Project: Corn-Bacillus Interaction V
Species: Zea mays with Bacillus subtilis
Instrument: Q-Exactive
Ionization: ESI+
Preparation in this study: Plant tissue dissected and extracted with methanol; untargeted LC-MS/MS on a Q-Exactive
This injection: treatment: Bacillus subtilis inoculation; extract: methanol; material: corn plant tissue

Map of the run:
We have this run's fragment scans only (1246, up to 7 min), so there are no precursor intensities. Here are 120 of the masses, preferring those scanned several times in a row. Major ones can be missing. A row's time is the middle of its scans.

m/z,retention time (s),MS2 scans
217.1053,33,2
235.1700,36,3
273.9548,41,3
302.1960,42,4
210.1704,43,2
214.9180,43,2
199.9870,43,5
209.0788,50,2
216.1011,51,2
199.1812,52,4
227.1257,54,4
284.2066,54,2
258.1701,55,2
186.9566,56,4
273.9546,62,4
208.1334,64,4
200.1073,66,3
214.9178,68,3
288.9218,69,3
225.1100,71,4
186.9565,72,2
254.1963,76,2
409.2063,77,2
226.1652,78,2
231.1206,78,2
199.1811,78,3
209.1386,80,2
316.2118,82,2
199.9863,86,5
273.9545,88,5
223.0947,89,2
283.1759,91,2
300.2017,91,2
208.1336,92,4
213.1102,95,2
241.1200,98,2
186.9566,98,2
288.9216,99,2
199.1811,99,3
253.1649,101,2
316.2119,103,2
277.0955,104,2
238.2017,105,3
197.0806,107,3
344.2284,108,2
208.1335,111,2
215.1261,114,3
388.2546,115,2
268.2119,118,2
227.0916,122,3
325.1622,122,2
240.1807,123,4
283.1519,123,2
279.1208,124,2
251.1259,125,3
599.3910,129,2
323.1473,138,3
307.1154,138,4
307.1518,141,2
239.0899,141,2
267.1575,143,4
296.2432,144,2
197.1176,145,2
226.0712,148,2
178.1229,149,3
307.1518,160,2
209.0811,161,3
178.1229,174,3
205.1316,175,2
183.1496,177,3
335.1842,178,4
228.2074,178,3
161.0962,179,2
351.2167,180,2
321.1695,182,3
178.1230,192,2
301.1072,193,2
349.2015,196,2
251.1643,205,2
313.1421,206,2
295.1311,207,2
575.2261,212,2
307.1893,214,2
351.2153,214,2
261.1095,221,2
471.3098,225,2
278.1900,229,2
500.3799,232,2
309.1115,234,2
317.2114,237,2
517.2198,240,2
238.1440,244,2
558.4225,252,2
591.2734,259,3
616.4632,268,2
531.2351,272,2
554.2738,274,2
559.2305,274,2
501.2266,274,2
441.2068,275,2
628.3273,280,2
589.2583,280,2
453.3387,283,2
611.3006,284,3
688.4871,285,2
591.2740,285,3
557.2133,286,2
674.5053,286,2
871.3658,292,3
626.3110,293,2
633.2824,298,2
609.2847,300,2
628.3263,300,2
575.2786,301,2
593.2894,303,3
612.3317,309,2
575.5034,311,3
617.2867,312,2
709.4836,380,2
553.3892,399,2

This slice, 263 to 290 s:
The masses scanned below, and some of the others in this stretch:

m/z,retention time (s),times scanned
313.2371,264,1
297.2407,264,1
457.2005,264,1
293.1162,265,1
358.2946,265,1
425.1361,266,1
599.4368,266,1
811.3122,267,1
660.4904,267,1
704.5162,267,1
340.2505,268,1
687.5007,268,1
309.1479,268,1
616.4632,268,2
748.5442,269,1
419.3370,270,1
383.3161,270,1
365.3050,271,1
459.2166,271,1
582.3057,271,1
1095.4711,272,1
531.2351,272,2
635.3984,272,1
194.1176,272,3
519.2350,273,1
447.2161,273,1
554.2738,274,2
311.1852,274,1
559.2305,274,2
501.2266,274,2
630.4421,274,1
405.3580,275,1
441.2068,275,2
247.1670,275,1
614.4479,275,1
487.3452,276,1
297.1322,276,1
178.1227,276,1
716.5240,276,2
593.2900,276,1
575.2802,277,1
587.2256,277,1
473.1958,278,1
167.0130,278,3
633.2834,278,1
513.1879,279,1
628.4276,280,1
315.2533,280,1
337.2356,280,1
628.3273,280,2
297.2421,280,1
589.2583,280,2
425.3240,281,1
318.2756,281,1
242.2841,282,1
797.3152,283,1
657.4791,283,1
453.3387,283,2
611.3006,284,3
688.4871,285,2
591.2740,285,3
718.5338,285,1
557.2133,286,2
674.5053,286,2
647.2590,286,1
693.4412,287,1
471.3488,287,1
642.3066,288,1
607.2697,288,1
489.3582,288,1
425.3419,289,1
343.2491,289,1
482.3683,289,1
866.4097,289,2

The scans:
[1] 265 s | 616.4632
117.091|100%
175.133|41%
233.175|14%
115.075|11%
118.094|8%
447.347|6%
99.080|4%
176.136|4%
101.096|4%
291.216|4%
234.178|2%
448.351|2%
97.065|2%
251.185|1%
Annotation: PPG (10), CC(O)COC(C)COC(C)COC(C)COC(C)COC(C)COC(C)COC(C)COC(C)COC(C)CO or a close isomer (C30H62O11, [M+NH4]+).
Peak assignments:
- 99.080 C6H11O+
- 115.075 C6H11O2+
- 117.091 C6H13O2+
- 175.133 C9H19O3+
- 233.175 C12H25O4+
Ranked candidates for C30H62O11 [M+NH4]+:
- PPG (10), CC(O)COC(C)COC(C)COC(C)COC(C)COC(C)COC(C)COC(C)COC(C)COC(C)CO (0.48)
- CC(O)COC(C)COC(C)COC(C)COC(C)COCC(C)OCC(C)OCC(C)OCC(C)OCC(C)O (0.10)
- none of these (0.42)

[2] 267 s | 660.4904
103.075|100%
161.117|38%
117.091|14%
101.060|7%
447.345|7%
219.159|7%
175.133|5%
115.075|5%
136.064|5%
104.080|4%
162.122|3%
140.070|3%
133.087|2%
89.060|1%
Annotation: C32H70NO12+; most likely C32H66O12 as [M+NH4]+. No structure assigned.
Peak assignments:
- 101.060 C5H9O2+
- 103.075 C5H11O2+
- 115.075 C6H11O2+
- 117.091 C6H13O2+
- 161.117 C8H17O3+
- 175.133 C9H19O3+
- 219.159 C11H23O4+
Ranked candidates for C32H66O12 [M+NH4]+:
- CC(O)COC(C)COC(C)COC(C)COC(C)COC(C)COC(C)COC(C)COC(C)COC(C)COCCO (in silico) (0.08)
- CC(CO)OCC(C)OCC(C)OCC(C)OCC(C)OCC(C)OCC(C)OCC(C)OCC(C)OCC(C)OCCO (in silico) (0.04)
- CCOCC(O)COC(C)COC(C)COC(C)COC(C)COC(C)COC(C)COC(C)COC(C)COC(C)CO (0.04)
- COCCOCCOC(C)COC(C)COC(C)COC(C)COC(C)COC(C)COC(C)COC(C)COCCOC (in silico) (0.03)
- none of these (0.81)

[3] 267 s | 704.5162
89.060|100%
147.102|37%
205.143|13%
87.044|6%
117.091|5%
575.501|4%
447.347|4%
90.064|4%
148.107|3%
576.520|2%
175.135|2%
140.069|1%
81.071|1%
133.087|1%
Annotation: C34H74NO13+; most likely C34H70O13 as [M+NH4]+. No structure assigned.
Peak assignments:
- 87.044 C4H7O2+
- 89.060 C4H9O2+
- 117.091 C6H13O2+
- 147.102 C7H15O3+
- 205.143 C10H21O4+

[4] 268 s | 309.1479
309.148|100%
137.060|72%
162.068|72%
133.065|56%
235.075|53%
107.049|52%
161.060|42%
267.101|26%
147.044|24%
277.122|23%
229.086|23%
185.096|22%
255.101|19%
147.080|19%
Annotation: The ion is C20H21O3+.
Peak assignments:
- 107.049 C7H7O+
- 133.065 C9H9O+ loss of C11H12O2
- 137.060 C8H9O2+ loss of C12H12O
- 147.044 C9H7O2+ loss of C11H14O
- 147.080 C10H11O+ loss of C10H10O2
- 161.060 C10H9O2+ loss of C10H12O
- 162.068 C10H10O2+•
- 185.096 C13H13O+ loss of C7H8O2
- 229.086 C14H13O3+ loss of C6H8
- 235.075 C16H11O2+ loss of C4H10O
- 255.101 C16H15O3+ loss of C4H6
- 267.101 C17H15O3+ loss of C3H6
- 277.122 C19H17O2+ loss of CH4O
- 309.148 C20H21O3+ precursor

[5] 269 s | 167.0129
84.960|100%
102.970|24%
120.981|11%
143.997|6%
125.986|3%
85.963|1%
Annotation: Reads as calcium adduct ion (CaC5H7N2O2+).

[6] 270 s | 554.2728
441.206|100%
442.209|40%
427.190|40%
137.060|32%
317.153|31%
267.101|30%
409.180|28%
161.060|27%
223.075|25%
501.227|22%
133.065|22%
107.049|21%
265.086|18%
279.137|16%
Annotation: C31H40NO8+; most likely C31H36O8 as [M+NH4]+. No structure assigned.
Peak assignments:
- 107.049 C7H7O+
- 133.065 C9H9O+
- 137.060 C8H9O2+
- 161.060 C10H9O2+
- 223.075 C15H11O2+
- 265.086 C17H13O3+
- 267.101 C17H15O3+
- 279.137 C19H19O2+
- 317.153 C22H21O2+
- 409.180 C28H25O3+
- 427.190 C28H27O4+
- 441.206 C29H29O4+
- 501.227 C31H33O6+ loss of 2 H2O + NH3

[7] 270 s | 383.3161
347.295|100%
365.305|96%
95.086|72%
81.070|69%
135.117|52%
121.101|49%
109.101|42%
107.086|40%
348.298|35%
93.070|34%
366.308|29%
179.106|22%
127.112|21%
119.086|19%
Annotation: C23H43O4+; most likely C23H42O4 as [M+H]+. No structure assigned.
Peak assignments:
- 81.070 C6H9+
- 93.070 C7H9+
- 95.086 C7H11+
- 107.086 C8H11+
- 109.101 C8H13+
- 119.086 C9H11+
- 121.101 C9H13+
- 127.112 C8H15O+
- 135.117 C10H15+
- 179.106 C11H15O2+
- 347.295 C23H39O2+ loss of 2 H2O
- 365.305 C23H41O3+ loss of H2O

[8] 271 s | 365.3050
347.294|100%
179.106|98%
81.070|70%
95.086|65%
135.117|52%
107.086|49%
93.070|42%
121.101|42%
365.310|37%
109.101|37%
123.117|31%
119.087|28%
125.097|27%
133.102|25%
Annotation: Appears at about the same time as scan 7, and the two masses fit one molecule, C23H42O4, as [M+H]+ there and [M+H-H2O]+ here. The ion is then C23H41O3+.
Peak assignments:
- 81.070 C6H9+
- 93.070 C7H9+
- 95.086 C7H11+
- 107.086 C8H11+
- 109.101 C8H13+
- 121.101 C9H13+
- 123.117 C9H15+
- 135.117 C10H15+
- 347.294 C23H39O2+ loss of H2O

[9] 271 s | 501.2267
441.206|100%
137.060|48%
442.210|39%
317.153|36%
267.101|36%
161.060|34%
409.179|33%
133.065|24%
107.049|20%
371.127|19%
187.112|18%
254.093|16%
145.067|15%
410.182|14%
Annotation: Appears at about the same time as scan 6, and together they fit one molecule, C31H36O8, as [M+NH4]+ there and [M+H-2H2O]+ here. So this ion is probably C31H33O6+.
Peak assignments:
- 107.049 C7H7O+
- 133.065 C9H9O+
- 137.060 C8H9O2+
- 161.060 C10H9O2+
- 187.112 C13H15O+
- 254.093 C16H14O3+•
- 267.101 C17H15O3+
- 317.153 C22H21O2+ loss of C9H12O4
- 371.127 C24H19O4+ loss of C7H14O2
- 409.179 C28H25O3+ loss of C3H8O3
- 441.206 C29H29O4+ loss of C2H4O2
Ranked candidates for C31H32O6 [M+H]+:
- COc1cc(C2Oc3c(ccc4c3C3(CCCC3)Cc3cccc(OC)c3-4)C2COC(C)=O)ccc1O (in silico) (0.12)
- none of these (0.88)

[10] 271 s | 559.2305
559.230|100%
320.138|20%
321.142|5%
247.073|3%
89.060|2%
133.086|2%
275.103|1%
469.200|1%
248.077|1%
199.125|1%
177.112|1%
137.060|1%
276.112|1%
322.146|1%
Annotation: Appears at about the same time as scan 6, and together they fit one molecule, C31H36O8, as [M+NH4]+ there and [M+Na]+ here. So this ion is probably C31H36NaO8+.
Peak assignments:
- 247.073 C15H12NaO2+
- 275.103 C17H16NaO2+
- 320.138 C19H21NaO3+•
- 559.230 C31H36NaO8+ precursor

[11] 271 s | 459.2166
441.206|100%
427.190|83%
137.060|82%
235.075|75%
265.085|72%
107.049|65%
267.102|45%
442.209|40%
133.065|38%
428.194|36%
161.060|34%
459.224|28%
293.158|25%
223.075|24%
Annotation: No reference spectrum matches. Formula candidates: C29H31O5+, score 0.73; C21H35N2O7S+, score 0.25. If C29H31O5+: assigned product ions: 441.206 C29H29O4+, 427.190 C28H27O4+, 267.102 C17H15O3+, 265.085 C17H13O3+, 235.075 C16H11O2+, 223.075 C15H11O2+, 161.060 C10H9O2+, 137.060 C8H9O2+, 133.065 C9H9O+, 107.049 C7H7O+. Neutral losses: H2O to 441.206, CH4O to 427.190.

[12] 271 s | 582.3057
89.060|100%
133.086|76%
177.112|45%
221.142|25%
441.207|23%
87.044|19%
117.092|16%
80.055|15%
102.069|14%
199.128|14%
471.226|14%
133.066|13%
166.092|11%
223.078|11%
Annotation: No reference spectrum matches. Formula: undetermined. Low-mass fragments fit 133.086 C6H13O3+, 89.060 C4H9O2+, 87.044 C4H7O2+. Commonly read as 133.086 (polyethylene glycol unit), 89.060 (polyethylene glycol unit), though other structures fit.

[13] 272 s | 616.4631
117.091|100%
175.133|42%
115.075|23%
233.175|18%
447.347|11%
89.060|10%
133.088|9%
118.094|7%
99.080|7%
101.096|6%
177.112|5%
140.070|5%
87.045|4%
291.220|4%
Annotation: PPG (10), CC(O)COC(C)COC(C)COC(C)COC(C)COC(C)COC(C)COC(C)COC(C)COC(C)CO or a close isomer (C30H62O11, [M+NH4]+).
Peak assignments:
- 89.060 C4H9O2+
- 99.080 C6H11O+
- 101.096 C6H13O+
- 115.075 C6H11O2+
- 117.091 C6H13O2+
- 175.133 C9H19O3+
- 177.112 C8H17O4+
- 233.175 C12H25O4+
Ranked candidates for C30H62O11 [M+NH4]+:
- PPG (10), CC(O)COC(C)COC(C)COC(C)COC(C)COC(C)COC(C)COC(C)COC(C)COC(C)CO (0.47)
- CC(O)COC(C)COC(C)COC(C)COC(C)COCC(C)OCC(C)OCC(C)OCC(C)OCC(C)O (0.10)
- none of these (0.43)

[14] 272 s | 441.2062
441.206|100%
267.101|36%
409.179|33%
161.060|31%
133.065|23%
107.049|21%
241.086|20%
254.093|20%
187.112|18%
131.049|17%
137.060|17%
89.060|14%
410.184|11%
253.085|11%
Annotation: Reads as calcium adduct ion (CaC17H39NO7S+).

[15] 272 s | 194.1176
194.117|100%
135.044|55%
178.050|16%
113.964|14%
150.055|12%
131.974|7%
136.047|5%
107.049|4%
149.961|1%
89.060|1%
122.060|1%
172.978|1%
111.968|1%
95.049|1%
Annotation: C11H16NO2+; most likely C11H15NO2 as [M+H]+. No structure assigned.
Peak assignments:
- 107.049 C7H7O+ loss of C4H9NO
- 135.044 C8H7O2+ loss of C3H9N
- 150.055 C8H8NO2+ loss of C3H8
- 194.117 C11H16NO2+ precursor

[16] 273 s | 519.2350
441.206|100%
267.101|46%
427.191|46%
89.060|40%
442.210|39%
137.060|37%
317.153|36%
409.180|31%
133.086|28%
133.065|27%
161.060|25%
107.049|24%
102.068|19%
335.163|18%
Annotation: Elutes with scan 6, and together they fit one molecule, C31H36O8, as [M+NH4]+ there and [M+H-H2O]+ here. Going by this scan only: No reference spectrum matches. Formula candidates: C29H36NaO7+, score 0.10. Low-mass fragments fit 137.060 C8H9O2+, 133.086 C6H13O3+, 107.049 C7H7O+, 89.060 C4H9O2+. Commonly read as 133.086 (polyethylene glycol unit), 89.060 (polyethylene glycol unit), though other structures fit.

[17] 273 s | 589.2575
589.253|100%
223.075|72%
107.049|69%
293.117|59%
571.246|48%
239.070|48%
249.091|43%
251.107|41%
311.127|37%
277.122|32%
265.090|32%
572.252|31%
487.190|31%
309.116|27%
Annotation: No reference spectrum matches. Formula: undetermined. Neutral losses: H2O to 571.246. Low-mass fragments fit 107.049 C7H7O+.

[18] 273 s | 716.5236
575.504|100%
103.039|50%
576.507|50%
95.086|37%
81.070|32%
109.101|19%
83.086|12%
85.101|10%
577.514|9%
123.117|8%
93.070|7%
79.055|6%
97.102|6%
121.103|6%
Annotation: Lipid: PE 34:2 (C39H74NO8P, [M+H]+).
Peak assignments:
- 79.055 C6H7+
- 81.070 C6H9+
- 83.086 C6H11+
- 85.101 C6H13+
- 93.070 C7H9+
- 95.086 C7H11+
- 103.039 C4H7O3+
- 109.101 C8H13+
- 123.117 C9H15+
- 575.504 C37H67O4+ loss of C2H8NO4P

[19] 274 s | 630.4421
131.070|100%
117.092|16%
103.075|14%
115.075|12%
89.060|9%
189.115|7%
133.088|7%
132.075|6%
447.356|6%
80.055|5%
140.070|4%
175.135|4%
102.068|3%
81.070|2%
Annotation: C30H64NO12+; most likely C30H60O12 as [M+NH4]+. No structure assigned.
Peak assignments:
- 89.060 C4H9O2+
- 103.075 C5H11O2+
- 115.075 C6H11O2+
- 131.070 C6H11O3+
Ranked candidates for C30H60O12 [M+NH4]+:
- CC(O)COC(C)COC(C)COC(C)COC(C)COC(C)COC(C)COC(C)COC(C)COC(C)C(=O)O (in silico) (0.09)
- CC(O)COC(C)COC(C)COC(C)COC(C)COC(C)COC(C)COC(C)COC(C)COCCC(=O)O (0.06)
- none of these (0.85)

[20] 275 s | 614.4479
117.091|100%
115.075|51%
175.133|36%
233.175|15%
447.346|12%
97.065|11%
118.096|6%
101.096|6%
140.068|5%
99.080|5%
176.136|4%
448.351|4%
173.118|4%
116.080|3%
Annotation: C30H64NO11+; most likely C30H60O11 as [M+NH4]+. No structure assigned.
Peak assignments:
- 97.065 C6H9O+
- 99.080 C6H11O+
- 101.096 C6H13O+
- 115.075 C6H11O2+
- 117.091 C6H13O2+
- 175.133 C9H19O3+
- 233.175 C12H25O4+
Ranked candidates for C30H60O11 [M+NH4]+:
- CC(O)COC(C)COC(C)COC(C)COC(C)COC(C)COC(C)COC(C)COC(C)COCC1CO1 (in silico) (0.14)
- CC(CO)OCC(C)OCC(C)OCC(C)OCC(C)OCC(C)OCC(C)OCC(C)OCC(C)OCC1CO1 (in silico) (0.03)
- none of these (0.83)

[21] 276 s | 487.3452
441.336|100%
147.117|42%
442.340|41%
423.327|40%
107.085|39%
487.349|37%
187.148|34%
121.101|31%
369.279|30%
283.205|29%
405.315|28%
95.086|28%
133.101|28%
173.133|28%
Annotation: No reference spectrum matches. Formula: undetermined. Low-mass fragments fit 173.133 C13H17+, 147.117 C11H15+, 133.101 C10H13+, 121.101 C9H13+, 107.085 C8H11+, 95.086 C7H11+.

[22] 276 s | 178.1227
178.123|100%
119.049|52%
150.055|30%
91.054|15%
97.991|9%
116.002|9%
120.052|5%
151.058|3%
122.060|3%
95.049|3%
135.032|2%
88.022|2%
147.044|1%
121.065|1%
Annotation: The ion is C11H16NO+.
Peak assignments:
- 91.054 C7H7+ loss of C4H9NO
- 95.049 C6H7O+ loss of C5H9N
- 119.049 C8H7O+ loss of C3H9N
- 122.060 C7H8NO+ loss of C4H8
- 178.123 C11H16NO+ precursor

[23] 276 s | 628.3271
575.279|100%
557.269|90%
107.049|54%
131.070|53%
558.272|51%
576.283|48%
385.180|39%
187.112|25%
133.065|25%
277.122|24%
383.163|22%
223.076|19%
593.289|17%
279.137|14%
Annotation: C38H46NO7+; most likely C38H42O7 as [M+NH4]+. No structure assigned.
Peak assignments:
- 107.049 C7H7O+
- 131.070 C6H11O3+
- 133.065 C9H9O+
- 187.112 C13H15O+
- 223.076 C15H11O2+
- 277.122 C19H17O2+
- 279.137 C19H19O2+
- 383.163 C26H23O3+
- 385.180 C26H25O3+
- 557.269 C38H37O4+
- 575.279 C38H39O5+ loss of 2 H2O + NH3
- 593.289 C38H41O6+ loss of H2O + NH3

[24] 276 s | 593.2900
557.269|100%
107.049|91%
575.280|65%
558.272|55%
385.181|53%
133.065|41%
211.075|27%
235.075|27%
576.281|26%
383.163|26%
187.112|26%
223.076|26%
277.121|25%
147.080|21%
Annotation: Comes out with scan 23, and together they fit one molecule, C38H42O7, as [M+NH4]+ there and [M+H-H2O]+ here. So this ion is probably C38H41O6+.
Peak assignments:
- 107.049 C7H7O+
- 133.065 C9H9O+
- 147.080 C10H11O+
- 187.112 C13H15O+
- 211.075 C14H11O2+
- 223.076 C15H11O2+
- 235.075 C16H11O2+
- 383.163 C26H23O3+
- 385.181 C26H25O3+
- 557.269 C38H37O4+ loss of 2 H2O
- 575.280 C38H39O5+ loss of H2O
Ranked candidates for C38H40O6 [M+H]+:
- Blepharocalyxin D, Oc1ccc(C=CC2CC(CCc3ccc(O)cc3)OC3CC(CCc4ccc(O)cc4)OC(c4ccc(O)cc4)C23)cc1 (0.12)
- none of these (0.88)

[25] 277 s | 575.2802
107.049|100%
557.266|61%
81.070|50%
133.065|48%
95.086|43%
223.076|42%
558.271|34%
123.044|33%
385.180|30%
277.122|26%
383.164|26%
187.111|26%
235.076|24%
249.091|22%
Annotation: Elutes with scan 23, and together they fit one molecule, C38H42O7, as [M+NH4]+ there and [M+H-2H2O]+ here. Going by this scan only: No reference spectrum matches. Formula: undetermined. Low-mass fragments fit 123.044 C7H7O2+, 107.049 C7H7O+, 95.086 C7H11+, 81.070 C6H9+.

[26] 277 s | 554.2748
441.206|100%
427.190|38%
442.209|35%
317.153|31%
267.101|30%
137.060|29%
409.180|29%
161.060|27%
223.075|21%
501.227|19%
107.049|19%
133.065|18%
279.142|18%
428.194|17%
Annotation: C31H40NO8+; most likely C31H36O8 as [M+NH4]+. No structure assigned.
Peak assignments:
- 107.049 C7H7O+
- 133.065 C9H9O+
- 137.060 C8H9O2+
- 161.060 C10H9O2+
- 223.075 C15H11O2+
- 267.101 C17H15O3+
- 317.153 C22H21O2+
- 409.180 C28H25O3+
- 427.190 C28H27O4+
- 441.206 C29H29O4+
- 501.227 C31H33O6+ loss of 2 H2O + NH3

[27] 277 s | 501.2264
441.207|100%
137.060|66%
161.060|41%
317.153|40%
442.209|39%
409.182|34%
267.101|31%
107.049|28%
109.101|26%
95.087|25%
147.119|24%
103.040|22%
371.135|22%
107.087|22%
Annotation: Appears at about the same time as scan 6, and the two masses fit one molecule, C31H36O8, as [M+NH4]+ there and [M+H-2H2O]+ here. So this ion is probably C31H33O6+.
Peak assignments:
- 95.087 C7H11+
- 107.049 C7H7O+
- 109.101 C8H13+
- 137.060 C8H9O2+
- 161.060 C10H9O2+
- 267.101 C17H15O3+
- 317.153 C22H21O2+ loss of C9H12O4
- 441.207 C29H29O4+ loss of C2H4O2

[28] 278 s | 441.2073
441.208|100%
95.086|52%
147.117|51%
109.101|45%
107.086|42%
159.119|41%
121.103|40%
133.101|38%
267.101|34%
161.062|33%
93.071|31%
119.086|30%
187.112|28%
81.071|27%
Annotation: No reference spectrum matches. Formula: undetermined. Low-mass fragments fit 147.117 C11H15+, 133.101 C10H13+, 119.086 C9H11+, 109.101 C8H13+, 107.086 C8H11+, 95.086 C7H11+.

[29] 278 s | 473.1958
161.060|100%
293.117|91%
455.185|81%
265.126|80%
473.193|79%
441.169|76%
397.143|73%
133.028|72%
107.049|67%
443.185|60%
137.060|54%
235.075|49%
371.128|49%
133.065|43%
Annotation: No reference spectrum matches. Formula candidates: C29H29O6+, score 0.76; C21H33N2O8S+, score 0.24. If C29H29O6+: fragment formulas: 455.185 C29H27O5+, 443.185 C28H27O5+, 441.169 C28H25O5+, 397.143 C26H21O4+, 371.128 C24H19O4+, 293.117 C19H17O3+, 235.075 C16H11O2+, 161.060 C10H9O2+, 137.060 C8H9O2+, 133.065 C9H9O+, 133.028 C8H5O2+, 107.049 C7H7O+. Neutral losses: H2O to 455.185, CH2O to 443.185, CH4O to 441.169.

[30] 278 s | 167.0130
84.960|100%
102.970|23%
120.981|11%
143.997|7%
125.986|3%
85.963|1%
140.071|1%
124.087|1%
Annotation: Likely inorganic or metal-containing ion.

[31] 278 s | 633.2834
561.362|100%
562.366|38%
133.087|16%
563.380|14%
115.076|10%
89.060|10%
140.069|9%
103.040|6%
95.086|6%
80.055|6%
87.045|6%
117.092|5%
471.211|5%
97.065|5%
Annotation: Comes out with scan 23, and the two masses fit one molecule, C38H42O7, as [M+NH4]+ there and [M+Na]+ here. That would make the ion C38H42NaO7+.

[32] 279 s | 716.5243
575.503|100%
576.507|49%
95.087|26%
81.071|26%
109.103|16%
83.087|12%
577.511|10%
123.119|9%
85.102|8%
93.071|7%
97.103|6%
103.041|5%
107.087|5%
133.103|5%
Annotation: PE 34:2, C39H74NO8P, [M+H]+; phosphatidylethanolamine by its class-specific fragments.
Peak assignments:
- 575.503 C37H67O4+ loss of C2H8NO4P

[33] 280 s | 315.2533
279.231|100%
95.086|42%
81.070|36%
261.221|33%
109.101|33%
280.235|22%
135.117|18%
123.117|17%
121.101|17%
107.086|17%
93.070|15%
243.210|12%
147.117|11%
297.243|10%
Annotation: C18H35O4+; most likely C18H34O4 as [M+H]+. No structure assigned.
Peak assignments:
- 81.070 C6H9+
- 93.070 C7H9+
- 95.086 C7H11+
- 107.086 C8H11+
- 109.101 C8H13+
- 121.101 C9H13+
- 123.117 C9H15+ loss of C9H20O4
- 135.117 C10H15+
- 147.117 C11H15+
- 243.210 C18H27+
- 261.221 C18H29O+ loss of 3 H2O
- 279.231 C18H31O2+ loss of 2 H2O
- 297.243 C18H33O3+ loss of H2O
Ranked candidates for C18H34O4 [M+H]+:
- 18-hydroxy-(9,10)-epoxy-octadecanoate, O=C(O)CCCCCCCC1OC1CCCCCCCCO (0.10)
- none of these (0.90)

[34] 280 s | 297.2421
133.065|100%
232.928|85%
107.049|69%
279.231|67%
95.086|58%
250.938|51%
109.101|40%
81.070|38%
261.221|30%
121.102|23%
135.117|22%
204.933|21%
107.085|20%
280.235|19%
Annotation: Appears at about the same time as scan 33, and the two masses fit one molecule, C18H34O4, as [M+H]+ there and [M+H-H2O]+ here. The ion is then C18H33O3+.
Peak assignments:
- 81.070 C6H9+
- 95.086 C7H11+
- 107.049 C7H7O+
- 107.085 C8H11+ loss of C10H22O3
- 109.101 C8H13+ loss of C10H20O3
- 121.102 C9H13+ loss of C9H20O3
- 133.065 C9H9O+
- 135.117 C10H15+ loss of C8H18O3
- 261.221 C18H29O+ loss of 2 H2O
- 279.231 C18H31O2+ loss of H2O

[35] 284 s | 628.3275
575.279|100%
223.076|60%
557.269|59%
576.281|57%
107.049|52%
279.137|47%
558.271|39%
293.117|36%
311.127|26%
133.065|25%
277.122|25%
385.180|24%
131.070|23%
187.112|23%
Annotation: C38H46NO7+; most likely C38H42O7 as [M+NH4]+. No structure assigned. This scan alone may not settle the call.
Peak assignments:
- 107.049 C7H7O+
- 131.070 C6H11O3+
- 133.065 C9H9O+
- 187.112 C13H15O+
- 223.076 C15H11O2+
- 277.122 C19H17O2+
- 279.137 C19H19O2+
- 293.117 C19H17O3+
- 311.127 C19H19O4+
- 385.180 C26H25O3+
- 557.269 C38H37O4+
- 575.279 C38H39O5+ loss of 2 H2O + NH3

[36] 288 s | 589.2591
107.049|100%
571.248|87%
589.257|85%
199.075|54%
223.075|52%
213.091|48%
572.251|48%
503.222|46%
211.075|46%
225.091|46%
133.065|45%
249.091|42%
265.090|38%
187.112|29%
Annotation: Best ion formula, uncertain: C38H37O6+.
Peak assignments:
- 107.049 C7H7O+
- 133.065 C9H9O+
- 187.112 C13H15O+
- 199.075 C13H11O2+
- 211.075 C14H11O2+
- 213.091 C14H13O2+
- 223.075 C15H11O2+
- 225.091 C15H13O2+
- 249.091 C17H13O2+
- 503.222 C34H31O4+ loss of C4H6O2
- 571.248 C38H35O5+ loss of H2O
- 589.257 C38H37O6+ precursor

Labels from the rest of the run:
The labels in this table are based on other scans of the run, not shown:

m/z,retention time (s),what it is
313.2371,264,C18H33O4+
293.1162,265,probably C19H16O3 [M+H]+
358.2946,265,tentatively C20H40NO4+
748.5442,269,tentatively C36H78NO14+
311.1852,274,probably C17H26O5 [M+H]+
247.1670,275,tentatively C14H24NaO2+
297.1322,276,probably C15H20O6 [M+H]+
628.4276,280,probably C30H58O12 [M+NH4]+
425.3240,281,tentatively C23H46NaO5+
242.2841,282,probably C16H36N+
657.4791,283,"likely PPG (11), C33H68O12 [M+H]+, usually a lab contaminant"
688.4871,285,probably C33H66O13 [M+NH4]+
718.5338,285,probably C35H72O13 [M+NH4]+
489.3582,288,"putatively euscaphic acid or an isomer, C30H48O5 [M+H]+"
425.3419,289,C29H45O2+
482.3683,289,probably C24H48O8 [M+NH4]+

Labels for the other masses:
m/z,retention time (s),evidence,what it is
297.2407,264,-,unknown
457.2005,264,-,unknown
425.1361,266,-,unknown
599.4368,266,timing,"probably [M+H]+ of the molecule that gives 616.4632 (PPG (10) or an isomer), usually a lab contaminant"
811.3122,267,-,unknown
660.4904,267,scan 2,probably C32H66O12 [M+NH4]+
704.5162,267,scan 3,probably C34H70O13 [M+NH4]+
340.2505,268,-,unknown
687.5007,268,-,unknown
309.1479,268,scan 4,C20H21O3+
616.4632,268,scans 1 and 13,"PPG (10) or an isomer, C30H62O11 [M+NH4]+, usually a lab contaminant"
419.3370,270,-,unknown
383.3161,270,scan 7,probably C23H42O4 [M+H]+
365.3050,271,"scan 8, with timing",probably [M+H-H2O]+ of the molecule that gives 383.3161 (C23H42O4)
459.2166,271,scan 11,unknown
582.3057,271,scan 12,unknown
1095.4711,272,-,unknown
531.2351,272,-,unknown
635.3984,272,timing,probably [M+Na]+ of the molecule that gives 630.4421 (C30H60O12)
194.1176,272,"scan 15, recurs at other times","probably C11H15NO2 [M+H]+ (perhaps background, or a peak's tail)"
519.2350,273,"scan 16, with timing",probably [M+H-H2O]+ of the molecule that gives 554.2738 (C31H36O8)
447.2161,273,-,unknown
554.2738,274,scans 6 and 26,probably C31H36O8 [M+NH4]+
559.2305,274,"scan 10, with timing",probably [M+Na]+ of the molecule that gives 554.2738 (C31H36O8)
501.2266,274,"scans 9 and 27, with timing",probably [M+H-2H2O]+ of the molecule that gives 554.2738 (C31H36O8)
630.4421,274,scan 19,probably C30H60O12 [M+NH4]+
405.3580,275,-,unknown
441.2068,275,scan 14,probably a calcium adduct ion
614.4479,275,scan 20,probably C30H60O11 [M+NH4]+
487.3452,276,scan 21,unknown
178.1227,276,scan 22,C11H16NO+
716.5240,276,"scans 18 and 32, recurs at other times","PE 34:2, C39H74NO8P [M+H]+ (perhaps background, or a peak's tail)"
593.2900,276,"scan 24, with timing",probably [M+H-H2O]+ of the molecule that gives 628.3273 (C38H42O7)
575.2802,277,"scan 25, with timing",probably [M+H-2H2O]+ of the molecule that gives 628.3273 (C38H42O7)
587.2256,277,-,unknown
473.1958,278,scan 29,unknown
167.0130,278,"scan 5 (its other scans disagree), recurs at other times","probably a calcium adduct ion (perhaps background, or a peak's tail)"
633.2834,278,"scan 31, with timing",probably [M+Na]+ of the molecule that gives 628.3273 (C38H42O7)
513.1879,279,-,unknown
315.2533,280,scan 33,probably C18H34O4 [M+H]+
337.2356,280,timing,probably [M+Na]+ of the molecule that gives 315.2533 (C18H34O4)
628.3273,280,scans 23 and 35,probably C38H42O7 [M+NH4]+
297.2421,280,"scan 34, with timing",probably [M+H-H2O]+ of the molecule that gives 315.2533 (C18H34O4)
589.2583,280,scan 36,tentatively C38H37O6+
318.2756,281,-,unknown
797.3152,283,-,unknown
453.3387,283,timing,probably [M+H-2H2O]+ of the molecule that gives 489.3582 (putatively euscaphic acid or an isomer)
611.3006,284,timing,probably [M+H]+ of the molecule that gives 628.3273 (C38H42O7)
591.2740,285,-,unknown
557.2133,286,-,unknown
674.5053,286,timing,"probably [M+NH4]+ of the molecule that gives 657.4791 (likely PPG (11)), usually a lab contaminant"
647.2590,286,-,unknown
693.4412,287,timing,probably [M+Na]+ of the molecule that gives 688.4871 (C33H66O13)
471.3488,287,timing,probably [M+H-H2O]+ of the molecule that gives 489.3582 (putatively euscaphic acid or an isomer)
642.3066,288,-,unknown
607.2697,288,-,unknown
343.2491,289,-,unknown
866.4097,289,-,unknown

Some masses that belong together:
- At 268 s, 2 masses probably come from one molecule, PPG (10) or an isomer (C30H62O11), usually a lab contaminant: 616.4632 [M+NH4]+ and 599.4368 [M+H]+.
- At 270 s, 2 masses probably come from one molecule, C23H42O4: 383.3161 [M+H]+ and 365.3050 [M+H-H2O]+.
- At 274 s, 4 masses probably come from one molecule, C31H36O8: 554.2738 [M+NH4]+, 559.2305 [M+Na]+, 519.2350 [M+H-H2O]+ and 501.2266 [M+H-2H2O]+.
- At 274 s, 2 masses probably come from one molecule, C30H60O12: 630.4421 [M+NH4]+ and 635.3984 [M+Na]+.
- At 280 s, 3 masses probably come from one molecule, C18H34O4: 315.2533 [M+H]+, 337.2356 [M+Na]+ and 297.2421 [M+H-H2O]+.
- At 280 s, 5 masses probably come from one molecule, C38H42O7: 628.3273 [M+NH4]+, 611.3006 [M+H]+, 633.2834 [M+Na]+, 593.2900 [M+H-H2O]+ and 575.2802 [M+H-2H2O]+.
- At 283 s, 2 masses probably come from one molecule, likely PPG (11) (C33H68O12), usually a lab contaminant: 657.4791 [M+H]+ and 674.5053 [M+NH4]+.
- At 285 s, 2 masses probably come from one molecule, C33H66O13: 688.4871 [M+NH4]+ and 693.4412 [M+Na]+.
- At 288 s, 3 masses probably come from one molecule, putatively euscaphic acid or an isomer (C30H48O5): 489.3582 [M+H]+, 471.3488 [M+H-H2O]+ and 453.3387 [M+H-2H2O]+.